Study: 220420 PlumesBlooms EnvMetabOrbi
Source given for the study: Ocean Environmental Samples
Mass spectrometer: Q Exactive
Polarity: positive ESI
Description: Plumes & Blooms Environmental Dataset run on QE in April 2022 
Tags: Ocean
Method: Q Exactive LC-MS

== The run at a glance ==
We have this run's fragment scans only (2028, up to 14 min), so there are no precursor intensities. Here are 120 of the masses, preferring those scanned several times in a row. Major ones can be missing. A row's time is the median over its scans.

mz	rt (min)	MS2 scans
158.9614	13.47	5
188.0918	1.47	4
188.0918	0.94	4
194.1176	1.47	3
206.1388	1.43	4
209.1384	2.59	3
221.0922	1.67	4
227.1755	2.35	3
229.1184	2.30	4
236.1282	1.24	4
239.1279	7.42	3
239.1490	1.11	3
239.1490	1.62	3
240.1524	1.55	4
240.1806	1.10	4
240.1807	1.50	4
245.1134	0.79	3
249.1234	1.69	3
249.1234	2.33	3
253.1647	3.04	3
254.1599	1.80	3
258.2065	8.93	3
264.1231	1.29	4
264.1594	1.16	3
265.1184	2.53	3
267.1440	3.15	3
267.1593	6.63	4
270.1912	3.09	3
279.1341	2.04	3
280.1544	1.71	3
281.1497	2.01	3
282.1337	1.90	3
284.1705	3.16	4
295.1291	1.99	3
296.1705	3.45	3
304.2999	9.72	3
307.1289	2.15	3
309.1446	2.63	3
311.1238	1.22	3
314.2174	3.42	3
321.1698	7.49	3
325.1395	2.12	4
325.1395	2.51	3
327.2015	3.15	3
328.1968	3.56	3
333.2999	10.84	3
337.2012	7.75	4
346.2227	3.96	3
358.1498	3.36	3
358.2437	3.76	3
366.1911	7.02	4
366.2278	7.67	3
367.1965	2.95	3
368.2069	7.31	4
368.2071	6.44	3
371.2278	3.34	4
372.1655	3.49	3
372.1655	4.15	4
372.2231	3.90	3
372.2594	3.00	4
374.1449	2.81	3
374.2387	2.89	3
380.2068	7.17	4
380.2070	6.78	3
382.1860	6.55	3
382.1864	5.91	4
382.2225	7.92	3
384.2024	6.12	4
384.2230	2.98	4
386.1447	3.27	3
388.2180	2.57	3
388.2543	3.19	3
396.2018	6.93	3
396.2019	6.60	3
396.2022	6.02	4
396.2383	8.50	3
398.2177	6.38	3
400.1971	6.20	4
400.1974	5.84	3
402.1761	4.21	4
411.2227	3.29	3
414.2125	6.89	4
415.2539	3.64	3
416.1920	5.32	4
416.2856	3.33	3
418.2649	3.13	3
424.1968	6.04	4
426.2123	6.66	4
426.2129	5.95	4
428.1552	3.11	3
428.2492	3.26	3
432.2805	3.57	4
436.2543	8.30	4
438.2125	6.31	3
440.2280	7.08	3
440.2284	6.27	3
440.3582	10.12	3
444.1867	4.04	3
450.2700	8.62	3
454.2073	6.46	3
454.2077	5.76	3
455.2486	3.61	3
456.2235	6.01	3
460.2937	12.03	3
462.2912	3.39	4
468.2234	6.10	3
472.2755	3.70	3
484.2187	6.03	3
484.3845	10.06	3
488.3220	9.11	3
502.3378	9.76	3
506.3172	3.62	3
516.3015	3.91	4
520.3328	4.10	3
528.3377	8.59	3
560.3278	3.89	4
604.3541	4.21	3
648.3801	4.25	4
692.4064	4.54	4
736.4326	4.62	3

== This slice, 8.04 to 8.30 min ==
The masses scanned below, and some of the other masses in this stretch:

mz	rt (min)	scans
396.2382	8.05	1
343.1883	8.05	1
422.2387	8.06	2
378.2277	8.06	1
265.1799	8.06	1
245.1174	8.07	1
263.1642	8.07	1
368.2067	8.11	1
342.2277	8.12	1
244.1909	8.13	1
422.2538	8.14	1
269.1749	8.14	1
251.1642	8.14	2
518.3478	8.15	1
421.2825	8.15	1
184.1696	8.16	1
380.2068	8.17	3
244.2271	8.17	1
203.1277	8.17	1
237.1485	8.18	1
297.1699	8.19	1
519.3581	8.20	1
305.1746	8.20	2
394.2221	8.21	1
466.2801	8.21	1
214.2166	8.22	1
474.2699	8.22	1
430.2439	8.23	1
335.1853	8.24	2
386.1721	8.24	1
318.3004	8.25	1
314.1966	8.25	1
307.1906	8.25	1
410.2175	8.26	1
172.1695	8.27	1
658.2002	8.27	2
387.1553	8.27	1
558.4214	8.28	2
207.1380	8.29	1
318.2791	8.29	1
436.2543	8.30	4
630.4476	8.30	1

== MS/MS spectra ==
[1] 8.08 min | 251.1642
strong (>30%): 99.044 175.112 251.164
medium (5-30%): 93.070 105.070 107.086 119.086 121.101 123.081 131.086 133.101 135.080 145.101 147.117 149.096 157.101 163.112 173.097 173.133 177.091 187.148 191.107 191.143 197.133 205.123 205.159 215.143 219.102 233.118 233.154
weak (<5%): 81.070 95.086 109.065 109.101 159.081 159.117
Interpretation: Composition C15H23O3+; not identified further.
Peak formulas, by exact mass:
  m/z 81.070 C6H9+
  m/z 93.070 C7H9+
  m/z 95.086 C7H11+
  m/z 99.044 C5H7O2+
  m/z 105.070 C8H9+
  m/z 107.086 C8H11+
  m/z 109.065 C7H9O+
  m/z 109.101 C8H13+
  m/z 119.086 C9H11+
  m/z 121.101 C9H13+
  m/z 123.081 C8H11O+
  m/z 131.086 C10H11+
  m/z 133.101 C10H13+
  m/z 135.080 C9H11O+
  m/z 145.101 C11H13+
  m/z 147.117 C11H15+
  m/z 149.096 C10H13O+
  m/z 157.101 C12H13+
  m/z 159.117 C12H15+ (C3H8O3 lost)
  m/z 163.112 C11H15O+ (C4H8O2 lost)
  m/z 173.097 C12H13O+
  m/z 173.133 C13H17+ (C2H6O3 lost)
  m/z 175.112 C12H15O+ (C3H8O2 lost)
  m/z 177.091 C11H13O2+ (C4H10O lost)
  m/z 187.148 C14H19+ (CH2O2 + H2O lost)
  m/z 191.107 C12H15O2+ (C3H8O lost)
  m/z 191.143 C13H19O+ (C2H4O2 lost)
  m/z 197.133 C15H17+ (3 H2O lost)
  m/z 205.123 C13H17O2+ (C2H6O lost)
  m/z 205.159 C14H21O+ (CH2O2 lost)
  m/z 215.143 C15H19O+ (2 H2O lost)
  m/z 233.154 C15H21O2+ (H2O lost)
  m/z 251.164 precursor

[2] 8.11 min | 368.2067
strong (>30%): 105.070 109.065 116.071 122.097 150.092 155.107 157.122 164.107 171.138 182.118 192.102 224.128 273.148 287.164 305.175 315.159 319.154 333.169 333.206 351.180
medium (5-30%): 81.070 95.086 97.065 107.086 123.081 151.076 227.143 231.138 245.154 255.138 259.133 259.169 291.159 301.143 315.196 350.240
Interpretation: Composition C19H30NO6+; not identified further.
Peak formulas, by exact mass:
  m/z 81.070 C6H9+
  m/z 95.086 C7H11+
  m/z 97.065 C6H9O+
  m/z 105.070 C8H9+
  m/z 107.086 C8H11+
  m/z 109.065 C7H9O+
  m/z 123.081 C8H11O+
  m/z 150.092 C9H12NO+
  m/z 151.076 C9H11O2+
  m/z 155.107 C9H15O2+
  m/z 157.122 C9H17O2+
  m/z 164.107 C10H14NO+
  m/z 171.138 C10H19O2+
  m/z 182.118 C10H16NO2+
  m/z 192.102 C11H14NO2+
  m/z 224.128 C12H18NO3+
  m/z 227.143 C16H19O+
  m/z 231.138 C15H19O2+
  m/z 245.154 C16H21O2+
  m/z 255.138 C17H19O2+
  m/z 259.133 C16H19O3+
  m/z 259.169 C17H23O2+
  m/z 273.148 C17H21O3+
  m/z 287.164 C18H23O3+
  m/z 291.159 C17H23O4+ (C2H7NO2 lost)
  m/z 301.143 C18H21O4+
  m/z 305.175 C18H25O4+ (CH5NO2 lost)
  m/z 315.159 C19H23O4+ (2 H2O + NH3 lost)
  m/z 319.154 C18H23O5+
  m/z 333.169 C19H25O5+ (H2O + NH3 lost)
  m/z 351.180 C19H27O6+ (NH3 lost)

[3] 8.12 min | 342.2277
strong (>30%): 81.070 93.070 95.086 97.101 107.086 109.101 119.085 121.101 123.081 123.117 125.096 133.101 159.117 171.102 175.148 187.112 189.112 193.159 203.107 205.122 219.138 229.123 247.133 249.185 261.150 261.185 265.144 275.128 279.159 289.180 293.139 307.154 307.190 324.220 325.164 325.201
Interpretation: Composition C18H32NO5+; not identified further.
Peak formulas, by exact mass:
  m/z 81.070 C6H9+
  m/z 93.070 C7H9+
  m/z 95.086 C7H11+
  m/z 97.101 C7H13+
  m/z 107.086 C8H11+
  m/z 109.101 C8H13+
  m/z 119.085 C9H11+
  m/z 121.101 C9H13+
  m/z 123.081 C8H11O+
  m/z 123.117 C9H15+
  m/z 125.096 C8H13O+
  m/z 133.101 C10H13+
  m/z 159.117 C12H15+
  m/z 171.102 C9H15O3+
  m/z 175.148 C13H19+
  m/z 187.112 C13H15O+
  m/z 189.112 C9H17O4+
  m/z 193.159 C13H21O+
  m/z 229.123 C15H17O2+
  m/z 247.133 C15H19O3+
  m/z 249.185 C16H25O2+ (C2H7NO3 lost)
  m/z 261.185 C17H25O2+
  m/z 265.144 C15H21O4+
  m/z 279.159 C16H23O4+
  m/z 289.180 C18H25O3+ (2 H2O + NH3 lost)
  m/z 307.190 C18H27O4+ (H2O + NH3 lost)
  m/z 325.201 C18H29O5+ (NH3 lost)

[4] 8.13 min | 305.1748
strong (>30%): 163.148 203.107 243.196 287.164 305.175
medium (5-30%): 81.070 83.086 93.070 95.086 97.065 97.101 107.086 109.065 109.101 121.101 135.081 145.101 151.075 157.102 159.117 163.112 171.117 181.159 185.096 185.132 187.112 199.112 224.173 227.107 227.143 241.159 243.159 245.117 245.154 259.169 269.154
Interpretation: Composition C18H25O4+; not identified further.
Peak formulas, by exact mass:
  m/z 81.070 C6H9+
  m/z 83.086 C6H11+
  m/z 93.070 C7H9+
  m/z 95.086 C7H11+
  m/z 97.065 C6H9O+
  m/z 97.101 C7H13+
  m/z 107.086 C8H11+
  m/z 109.065 C7H9O+
  m/z 109.101 C8H13+
  m/z 121.101 C9H13+
  m/z 135.081 C9H11O+
  m/z 145.101 C11H13+
  m/z 151.075 C9H11O2+
  m/z 157.102 C12H13+
  m/z 159.117 C12H15+
  m/z 163.112 C11H15O+
  m/z 163.148 C12H19+
  m/z 171.117 C13H15+
  m/z 181.159 C12H21O+
  m/z 185.096 C13H13O+
  m/z 185.132 C14H17+
  m/z 187.112 C13H15O+
  m/z 199.112 C14H15O+
  m/z 203.107 C13H15O2+
  m/z 227.107 C15H15O2+
  m/z 227.143 C16H19O+ (C2H6O3 lost)
  m/z 241.159 C17H21O+ (CH2O2 + H2O lost)
  m/z 245.117 C15H17O3+ (C3H8O lost)
  m/z 245.154 C16H21O2+ (C2H4O2 lost)
  m/z 259.169 C17H23O2+ (CH2O2 lost)
  m/z 269.154 C18H21O2+ (2 H2O lost)
  m/z 287.164 C18H23O3+ (H2O lost)
  m/z 305.175 precursor

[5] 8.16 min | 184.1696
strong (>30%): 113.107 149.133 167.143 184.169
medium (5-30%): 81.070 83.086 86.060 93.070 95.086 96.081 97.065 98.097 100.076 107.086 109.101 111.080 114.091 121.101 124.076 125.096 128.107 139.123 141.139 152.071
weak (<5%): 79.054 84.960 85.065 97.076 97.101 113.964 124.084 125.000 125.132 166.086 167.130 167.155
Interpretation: Composition C11H22NO+; not identified further.
Peak formulas, by exact mass:
  m/z 81.070 C6H9+
  m/z 83.086 C6H11+
  m/z 86.060 C4H8NO+ (C7H14 lost)
  m/z 93.070 C7H9+
  m/z 95.086 C7H11+ (C4H11NO lost)
  m/z 96.081 C6H10N+ (C5H12O lost)
  m/z 97.065 C6H9O+ (C5H13N lost)
  m/z 97.101 C7H13+ (C4H9NO lost)
  m/z 98.097 C6H12N+ (C5H10O lost)
  m/z 100.076 C5H10NO+ (C6H12 lost)
  m/z 107.086 C8H11+
  m/z 109.101 C8H13+ (C3H9NO lost)
  m/z 111.080 C7H11O+ (C4H11N lost)
  m/z 114.091 C6H12NO+ (C5H10 lost)
  m/z 121.101 C9H13+
  m/z 125.096 C8H13O+ (C3H9N lost)
  m/z 128.107 C7H14NO+ (C4H8 lost)
  m/z 149.133 C11H17+ (H2O + NH3 lost)
  m/z 167.143 C11H19O+ (NH3 lost)
  m/z 184.169 precursor
Candidates for C11H23NO2 [M+H-H2O]+, with the chance of each:
  3-hydroxyundecanamide, CCCCCCCCC(O)CC(N)=O: 0.05
  something else: 0.95

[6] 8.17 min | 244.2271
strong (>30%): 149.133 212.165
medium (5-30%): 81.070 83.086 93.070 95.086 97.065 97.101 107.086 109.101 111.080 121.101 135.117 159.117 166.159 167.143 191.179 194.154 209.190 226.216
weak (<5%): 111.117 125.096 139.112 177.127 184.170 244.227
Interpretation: Composition C14H30NO2+; not identified further.
Peak formulas, by exact mass:
  m/z 81.070 C6H9+
  m/z 83.086 C6H11+
  m/z 93.070 C7H9+
  m/z 95.086 C7H11+
  m/z 97.065 C6H9O+
  m/z 97.101 C7H13+
  m/z 107.086 C8H11+
  m/z 109.101 C8H13+
  m/z 111.080 C7H11O+
  m/z 121.101 C9H13+
  m/z 125.096 C8H13O+
  m/z 149.133 C11H17+
  m/z 166.159 C11H20N+
  m/z 167.143 C11H19O+
  m/z 184.170 C11H22NO+ (C3H8O lost)
  m/z 191.179 C14H23+ (2 H2O + NH3 lost)
  m/z 209.190 C14H25O+ (H2O + NH3 lost)
  m/z 226.216 C14H28NO+ (H2O lost)
  m/z 244.227 precursor

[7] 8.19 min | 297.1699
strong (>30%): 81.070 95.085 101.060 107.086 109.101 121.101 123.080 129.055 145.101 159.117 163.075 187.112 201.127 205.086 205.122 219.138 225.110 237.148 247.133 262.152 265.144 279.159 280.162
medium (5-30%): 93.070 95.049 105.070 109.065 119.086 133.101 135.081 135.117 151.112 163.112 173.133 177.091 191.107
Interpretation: Composition C16H25O5+; not identified further.
Peak formulas, by exact mass:
  m/z 81.070 C6H9+
  m/z 93.070 C7H9+
  m/z 95.049 C6H7O+
  m/z 95.085 C7H11+
  m/z 101.060 C5H9O2+
  m/z 105.070 C8H9+
  m/z 107.086 C8H11+
  m/z 109.065 C7H9O+
  m/z 109.101 C8H13+
  m/z 119.086 C9H11+
  m/z 121.101 C9H13+
  m/z 123.080 C8H11O+
  m/z 129.055 C6H9O3+
  m/z 133.101 C10H13+
  m/z 135.081 C9H11O+
  m/z 135.117 C10H15+
  m/z 145.101 C11H13+
  m/z 151.112 C10H15O+
  m/z 159.117 C12H15+
  m/z 163.075 C10H11O2+
  m/z 163.112 C11H15O+
  m/z 173.133 C13H17+
  m/z 177.091 C11H13O2+
  m/z 187.112 C13H15O+
  m/z 191.107 C12H15O2+
  m/z 201.127 C14H17O+
  m/z 205.122 C13H17O2+ (C3H8O3 lost)
  m/z 219.138 C14H19O2+ (C2H6O3 lost)
  m/z 237.148 C14H21O3+ (C2H4O2 lost)
  m/z 247.133 C15H19O3+
  m/z 265.144 C15H21O4+ (CH4O lost)
  m/z 279.159 C16H23O4+ (H2O lost)

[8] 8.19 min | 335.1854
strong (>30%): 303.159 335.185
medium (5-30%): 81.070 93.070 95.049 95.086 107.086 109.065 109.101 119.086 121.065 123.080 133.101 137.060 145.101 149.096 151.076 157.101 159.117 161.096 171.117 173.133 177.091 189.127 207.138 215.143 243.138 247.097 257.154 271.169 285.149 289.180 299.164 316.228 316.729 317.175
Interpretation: Composition C19H27O5+; not identified further.
Peak formulas, by exact mass:
  m/z 81.070 C6H9+
  m/z 93.070 C7H9+
  m/z 95.049 C6H7O+
  m/z 95.086 C7H11+
  m/z 107.086 C8H11+
  m/z 109.065 C7H9O+
  m/z 109.101 C8H13+
  m/z 119.086 C9H11+
  m/z 121.065 C8H9O+
  m/z 123.080 C8H11O+
  m/z 133.101 C10H13+
  m/z 137.060 C8H9O2+
  m/z 145.101 C11H13+
  m/z 149.096 C10H13O+
  m/z 151.076 C9H11O2+
  m/z 157.101 C12H13+
  m/z 159.117 C12H15+
  m/z 161.096 C11H13O+
  m/z 171.117 C13H15+
  m/z 173.133 C13H17+
  m/z 177.091 C11H13O2+
  m/z 189.127 C13H17O+
  m/z 207.138 C13H19O2+
  m/z 215.143 C15H19O+
  m/z 243.138 C16H19O2+ (C3H8O3 lost)
  m/z 247.097 C14H15O4+ (C5H12O lost)
  m/z 257.154 C17H21O2+ (C2H6O3 lost)
  m/z 271.169 C18H23O2+ (CH2O2 + H2O lost)
  m/z 285.149 C18H21O3+
  m/z 289.180 C18H25O3+ (CH2O2 lost)
  m/z 299.164 C19H23O3+ (2 H2O lost)
  m/z 303.159 C18H23O4+ (CH4O lost)
  m/z 317.175 C19H25O4+ (H2O lost)
  m/z 335.185 precursor

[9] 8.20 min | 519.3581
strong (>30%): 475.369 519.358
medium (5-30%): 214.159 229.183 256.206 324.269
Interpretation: Ion C33H47N2O3+, likely [M+H]+ of C33H46N2O3; structure open.
Peak formulas, by exact mass:
  m/z 214.159 C15H20N+
  m/z 229.183 C16H23N+•
  m/z 256.206 C18H26N+
  m/z 324.269 C23H34N+
  m/z 475.369 C32H47N2O+ (CO2 lost)
  m/z 519.358 precursor

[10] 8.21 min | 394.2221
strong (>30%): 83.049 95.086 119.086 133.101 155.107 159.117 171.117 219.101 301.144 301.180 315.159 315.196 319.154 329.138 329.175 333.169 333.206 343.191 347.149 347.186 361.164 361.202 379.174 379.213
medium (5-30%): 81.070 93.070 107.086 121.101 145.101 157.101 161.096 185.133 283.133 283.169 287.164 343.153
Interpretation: Tentative composition C21H32NO6+.
Peak formulas, by exact mass:
  m/z 81.070 C6H9+
  m/z 83.049 C5H7O+
  m/z 93.070 C7H9+
  m/z 95.086 C7H11+
  m/z 107.086 C8H11+
  m/z 119.086 C9H11+
  m/z 121.101 C9H13+
  m/z 133.101 C10H13+
  m/z 145.101 C11H13+
  m/z 155.107 C9H15O2+
  m/z 157.101 C12H13+
  m/z 159.117 C12H15+
  m/z 161.096 C11H13O+
  m/z 171.117 C13H15+
  m/z 185.133 C14H17+
  m/z 219.101 C13H15O3+
  m/z 283.133 C18H19O3+
  m/z 283.169 C19H23O2+
  m/z 287.164 C18H23O3+
  m/z 301.144 C18H21O4+
  m/z 301.180 C19H25O3+ (C2H7NO3 lost)
  m/z 315.159 C19H23O4+
  m/z 315.196 C20H27O3+ (CH5NO3 lost)
  m/z 319.154 C18H23O5+ (C3H9NO lost)
  m/z 329.175 C20H25O4+
  m/z 333.169 C19H25O5+ (C2H7NO lost)
  m/z 333.206 C20H29O4+ (CH3NO2 lost)
  m/z 347.186 C20H27O5+ (CH5NO lost)

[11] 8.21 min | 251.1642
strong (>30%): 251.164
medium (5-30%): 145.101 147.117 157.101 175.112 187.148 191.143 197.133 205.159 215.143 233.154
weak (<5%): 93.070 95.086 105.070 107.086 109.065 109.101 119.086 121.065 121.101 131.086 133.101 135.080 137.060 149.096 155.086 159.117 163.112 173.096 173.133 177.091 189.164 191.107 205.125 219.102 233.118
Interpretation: Composition C15H23O3+; not identified further.
Peak formulas, by exact mass:
  m/z 93.070 C7H9+
  m/z 95.086 C7H11+
  m/z 105.070 C8H9+
  m/z 107.086 C8H11+
  m/z 109.065 C7H9O+
  m/z 109.101 C8H13+
  m/z 119.086 C9H11+
  m/z 121.065 C8H9O+
  m/z 121.101 C9H13+
  m/z 131.086 C10H11+
  m/z 133.101 C10H13+
  m/z 135.080 C9H11O+
  m/z 137.060 C8H9O2+
  m/z 145.101 C11H13+
  m/z 147.117 C11H15+
  m/z 149.096 C10H13O+
  m/z 155.086 C12H11+
  m/z 157.101 C12H13+
  m/z 159.117 C12H15+ (C3H8O3 lost)
  m/z 163.112 C11H15O+ (C4H8O2 lost)
  m/z 173.096 C12H13O+
  m/z 173.133 C13H17+ (C2H6O3 lost)
  m/z 175.112 C12H15O+ (C3H8O2 lost)
  m/z 177.091 C11H13O2+ (C4H10O lost)
  m/z 187.148 C14H19+ (CH2O2 + H2O lost)
  m/z 189.164 C14H21+ (CH2O3 lost)
  m/z 191.107 C12H15O2+ (C3H8O lost)
  m/z 191.143 C13H19O+ (C2H4O2 lost)
  m/z 197.133 C15H17+ (3 H2O lost)
  m/z 205.159 C14H21O+ (CH2O2 lost)
  m/z 215.143 C15H19O+ (2 H2O lost)
  m/z 233.154 C15H21O2+ (H2O lost)
  m/z 251.164 precursor

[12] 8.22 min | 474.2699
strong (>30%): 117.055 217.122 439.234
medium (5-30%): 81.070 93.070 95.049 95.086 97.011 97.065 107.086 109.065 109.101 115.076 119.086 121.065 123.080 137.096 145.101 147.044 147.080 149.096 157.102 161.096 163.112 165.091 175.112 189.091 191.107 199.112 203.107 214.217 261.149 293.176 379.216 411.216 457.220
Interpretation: Ranked ion formulas (unconfirmed): C23H40NO9+ 0.72. If C23H40NO9+: assigned ions: 439.234 C23H35O8+, 293.176 C17H25O4+, 217.122 C14H17O2+, 214.217 C13H28NO+, 203.107 C13H15O2+, 199.112 C14H15O+, 191.107 C12H15O2+, 189.091 C12H13O2+, 175.112 C12H15O+, 165.091 C10H13O2+, 163.112 C11H15O+, 161.096 C11H13O+, 157.102 C12H13+, 149.096 C10H13O+, 147.080 C10H11O+, 147.044 C9H7O2+, 145.101 C11H13+, 137.096 C9H13O+, 123.080 C8H11O+, 121.065 C8H9O+, 119.086 C9H11+, 117.055 C5H9O3+, 115.076 C6H11O2+, 109.101 C8H13+, 109.065 C7H9O+, 107.086 C8H11+, 97.065 C6H9O+, 95.086 C7H11+, 95.049 C6H7O+, 93.070 C7H9+, 81.070 C6H9+.

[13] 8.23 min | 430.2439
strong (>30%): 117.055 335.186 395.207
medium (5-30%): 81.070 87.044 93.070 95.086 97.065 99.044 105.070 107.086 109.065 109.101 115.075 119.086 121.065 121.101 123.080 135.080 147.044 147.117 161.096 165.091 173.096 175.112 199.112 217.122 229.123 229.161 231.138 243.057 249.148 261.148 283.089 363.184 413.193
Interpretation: Ion C21H36NO8+, likely [M+NH4]+ of C21H32O8; structure open.
Peak formulas, by exact mass:
  m/z 81.070 C6H9+
  m/z 87.044 C4H7O2+
  m/z 93.070 C7H9+
  m/z 95.086 C7H11+
  m/z 97.065 C6H9O+
  m/z 99.044 C5H7O2+
  m/z 105.070 C8H9+
  m/z 107.086 C8H11+
  m/z 109.065 C7H9O+
  m/z 109.101 C8H13+
  m/z 115.075 C6H11O2+
  m/z 117.055 C5H9O3+
  m/z 119.086 C9H11+
  m/z 121.065 C8H9O+
  m/z 121.101 C9H13+
  m/z 123.080 C8H11O+
  m/z 135.080 C9H11O+
  m/z 147.044 C9H7O2+
  m/z 147.117 C11H15+
  m/z 161.096 C11H13O+
  m/z 165.091 C10H13O2+
  m/z 173.096 C12H13O+
  m/z 175.112 C12H15O+
  m/z 199.112 C14H15O+
  m/z 217.122 C14H17O2+
  m/z 229.123 C15H17O2+
  m/z 231.138 C15H19O2+
  m/z 335.186 C19H27O5+
  m/z 395.207 C21H31O7+ (H2O + NH3 lost)

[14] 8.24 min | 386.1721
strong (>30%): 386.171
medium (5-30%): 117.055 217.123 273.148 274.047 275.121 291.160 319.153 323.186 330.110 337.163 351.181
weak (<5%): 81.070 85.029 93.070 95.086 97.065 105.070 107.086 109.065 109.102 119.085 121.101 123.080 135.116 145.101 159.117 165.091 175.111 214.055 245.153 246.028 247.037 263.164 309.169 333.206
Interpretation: Precursor loses C4H8 to 330.110, C2H8NO4P to 245.153. Low-mass fragments fit 159.117 C12H15+, 123.080 C8H11O+, 121.101 C9H13+, 119.085 C9H11+, 117.055 C5H9O3+, 109.102 C8H13+, 109.065 C7H9O+, 107.086 C8H11+, 105.070 C8H9+, 97.065 C6H9O+, 95.086 C7H11+, 93.070 C7H9+, 85.029 C4H5O2+, 81.070 C6H9+.

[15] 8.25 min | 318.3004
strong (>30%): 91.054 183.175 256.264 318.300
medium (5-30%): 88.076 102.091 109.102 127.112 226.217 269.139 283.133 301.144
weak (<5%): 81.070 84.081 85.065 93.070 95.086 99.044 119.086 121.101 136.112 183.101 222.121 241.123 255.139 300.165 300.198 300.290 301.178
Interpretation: Composition C18H40NO3+; not identified further.
Peak formulas, by exact mass:
  m/z 81.070 C6H9+
  m/z 91.054 C7H7+
  m/z 95.086 C7H11+
  m/z 99.044 C5H7O2+
  m/z 109.102 C8H13+
  m/z 127.112 C8H15O+
  m/z 256.264 C16H34NO+ (C2H6O2 lost)
  m/z 300.290 C18H38NO2+ (H2O lost)
  m/z 318.300 precursor

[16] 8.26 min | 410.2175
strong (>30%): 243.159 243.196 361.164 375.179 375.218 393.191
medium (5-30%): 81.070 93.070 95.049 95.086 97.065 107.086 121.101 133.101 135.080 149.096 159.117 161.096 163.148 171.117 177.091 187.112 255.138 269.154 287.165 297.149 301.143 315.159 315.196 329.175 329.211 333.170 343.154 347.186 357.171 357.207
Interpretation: Ion C21H32NO7+, likely [M+NH4]+ of C21H28O7; structure open.
Peak formulas, by exact mass:
  m/z 81.070 C6H9+
  m/z 93.070 C7H9+
  m/z 95.049 C6H7O+
  m/z 95.086 C7H11+
  m/z 97.065 C6H9O+
  m/z 107.086 C8H11+
  m/z 121.101 C9H13+
  m/z 133.101 C10H13+
  m/z 135.080 C9H11O+
  m/z 149.096 C10H13O+
  m/z 159.117 C12H15+
  m/z 161.096 C11H13O+
  m/z 163.148 C12H19+
  m/z 171.117 C13H15+
  m/z 177.091 C11H13O2+
  m/z 187.112 C13H15O+
  m/z 243.159 C13H23O4+
  m/z 243.196 C14H27O3+
  m/z 269.154 C18H21O2+
  m/z 287.165 C18H23O3+
  m/z 297.149 C19H21O3+
  m/z 301.143 C18H21O4+
  m/z 315.159 C19H23O4+
  m/z 315.196 C20H27O3+ (CH5NO4 lost)
  m/z 329.175 C20H25O4+
  m/z 333.170 C19H25O5+ (C2H7NO2 lost)
  m/z 343.154 C20H23O5+
  m/z 347.186 C20H27O5+ (CH5NO2 lost)
  m/z 357.171 C21H25O5+ (2 H2O + NH3 lost)
  m/z 361.164 C20H25O6+
  m/z 393.191 C21H29O7+ (NH3 lost)

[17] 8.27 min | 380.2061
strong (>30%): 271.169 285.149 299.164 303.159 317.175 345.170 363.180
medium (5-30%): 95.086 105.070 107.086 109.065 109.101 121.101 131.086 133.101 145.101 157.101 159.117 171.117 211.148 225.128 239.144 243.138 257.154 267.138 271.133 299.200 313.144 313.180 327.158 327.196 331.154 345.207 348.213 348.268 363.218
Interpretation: Ion C20H30NO6+, likely [M+NH4]+ of C20H26O6; structure open.
Peak formulas, by exact mass:
  m/z 95.086 C7H11+
  m/z 105.070 C8H9+
  m/z 107.086 C8H11+
  m/z 109.065 C7H9O+
  m/z 109.101 C8H13+
  m/z 121.101 C9H13+
  m/z 131.086 C10H11+
  m/z 133.101 C10H13+
  m/z 145.101 C11H13+
  m/z 157.101 C12H13+
  m/z 159.117 C12H15+
  m/z 171.117 C13H15+
  m/z 211.148 C16H19+
  m/z 239.144 C17H19O+
  m/z 243.138 C16H19O2+
  m/z 257.154 C17H21O2+
  m/z 267.138 C18H19O2+
  m/z 271.133 C17H19O3+
  m/z 271.169 C18H23O2+
  m/z 285.149 C18H21O3+
  m/z 299.164 C19H23O3+
  m/z 303.159 C18H23O4+ (C2H7NO2 lost)
  m/z 313.144 C19H21O4+
  m/z 317.175 C19H25O4+ (CH5NO2 lost)
  m/z 327.158 C20H23O4+ (2 H2O + NH3 lost)
  m/z 331.154 C19H23O5+
  m/z 345.170 C20H25O5+ (H2O + NH3 lost)
  m/z 363.180 C20H27O6+ (NH3 lost)

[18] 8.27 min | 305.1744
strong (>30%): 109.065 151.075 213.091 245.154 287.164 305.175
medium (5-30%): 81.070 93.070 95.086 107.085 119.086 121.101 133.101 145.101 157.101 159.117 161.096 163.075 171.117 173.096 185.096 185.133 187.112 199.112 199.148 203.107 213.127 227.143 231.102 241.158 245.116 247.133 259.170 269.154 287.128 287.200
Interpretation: Tentative composition C18H25O4+.
Peak formulas, by exact mass:
  m/z 81.070 C6H9+
  m/z 93.070 C7H9+
  m/z 95.086 C7H11+
  m/z 107.085 C8H11+
  m/z 109.065 C7H9O+
  m/z 119.086 C9H11+
  m/z 121.101 C9H13+
  m/z 133.101 C10H13+
  m/z 145.101 C11H13+
  m/z 151.075 C9H11O2+
  m/z 157.101 C12H13+
  m/z 159.117 C12H15+
  m/z 161.096 C11H13O+
  m/z 163.075 C10H11O2+
  m/z 171.117 C13H15+
  m/z 173.096 C12H13O+
  m/z 185.096 C13H13O+
  m/z 185.133 C14H17+
  m/z 187.112 C13H15O+
  m/z 199.112 C14H15O+
  m/z 199.148 C15H19+
  m/z 203.107 C13H15O2+
  m/z 213.127 C15H17O+ (C3H8O3 lost)
  m/z 227.143 C16H19O+ (C2H6O3 lost)
  m/z 231.102 C14H15O3+ (C4H10O lost)
  m/z 241.158 C17H21O+ (CH2O2 + H2O lost)
  m/z 245.154 C16H21O2+ (C2H4O2 lost)
  m/z 247.133 C15H19O3+ (C3H6O lost)
  m/z 259.170 C17H23O2+ (CH2O2 lost)
  m/z 269.154 C18H21O2+ (2 H2O lost)
  m/z 287.164 C18H23O3+ (H2O lost)
  m/z 305.175 precursor

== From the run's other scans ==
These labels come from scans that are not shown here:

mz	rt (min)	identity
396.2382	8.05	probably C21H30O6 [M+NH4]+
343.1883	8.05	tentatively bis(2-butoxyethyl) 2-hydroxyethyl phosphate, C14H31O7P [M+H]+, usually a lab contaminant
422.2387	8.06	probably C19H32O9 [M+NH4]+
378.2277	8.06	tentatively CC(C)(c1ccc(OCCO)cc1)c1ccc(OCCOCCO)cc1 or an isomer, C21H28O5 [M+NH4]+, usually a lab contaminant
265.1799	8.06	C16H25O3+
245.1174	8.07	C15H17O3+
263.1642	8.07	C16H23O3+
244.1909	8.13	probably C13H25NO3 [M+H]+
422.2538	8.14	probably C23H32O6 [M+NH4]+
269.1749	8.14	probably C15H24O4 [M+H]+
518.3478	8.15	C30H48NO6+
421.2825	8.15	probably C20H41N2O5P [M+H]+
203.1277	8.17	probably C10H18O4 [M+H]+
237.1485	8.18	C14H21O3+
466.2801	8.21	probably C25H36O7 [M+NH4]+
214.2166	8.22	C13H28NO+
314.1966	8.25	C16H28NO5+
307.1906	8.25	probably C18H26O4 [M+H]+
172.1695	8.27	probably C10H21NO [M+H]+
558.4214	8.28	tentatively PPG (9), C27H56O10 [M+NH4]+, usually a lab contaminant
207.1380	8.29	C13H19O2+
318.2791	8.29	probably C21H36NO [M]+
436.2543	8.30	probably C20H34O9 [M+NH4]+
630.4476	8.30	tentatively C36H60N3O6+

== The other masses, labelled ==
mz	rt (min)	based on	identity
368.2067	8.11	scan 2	C19H30NO6+
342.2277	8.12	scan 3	C18H32NO5+
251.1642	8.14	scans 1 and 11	C15H23O3+
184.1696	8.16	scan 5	C11H22NO+
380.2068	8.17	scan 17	probably C20H26O6 [M+NH4]+
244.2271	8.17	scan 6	C14H30NO2+
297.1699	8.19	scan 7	C16H25O5+
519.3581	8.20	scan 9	probably C33H46N2O3 [M+H]+
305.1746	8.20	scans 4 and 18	C18H25O4+
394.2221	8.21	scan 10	tentatively C21H32NO6+
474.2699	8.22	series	probably a PEG-type polymer or detergent, in a series 44.026 Da apart in neutral mass
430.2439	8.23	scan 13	probably C21H32O8 [M+NH4]+, in a PEG-type series, so probably a contaminant
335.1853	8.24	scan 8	C19H27O5+
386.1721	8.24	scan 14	unknown
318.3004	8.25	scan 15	C18H40NO3+
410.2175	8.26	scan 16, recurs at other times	probably C21H28O7 [M+NH4]+ (perhaps background, or a peak's tail)
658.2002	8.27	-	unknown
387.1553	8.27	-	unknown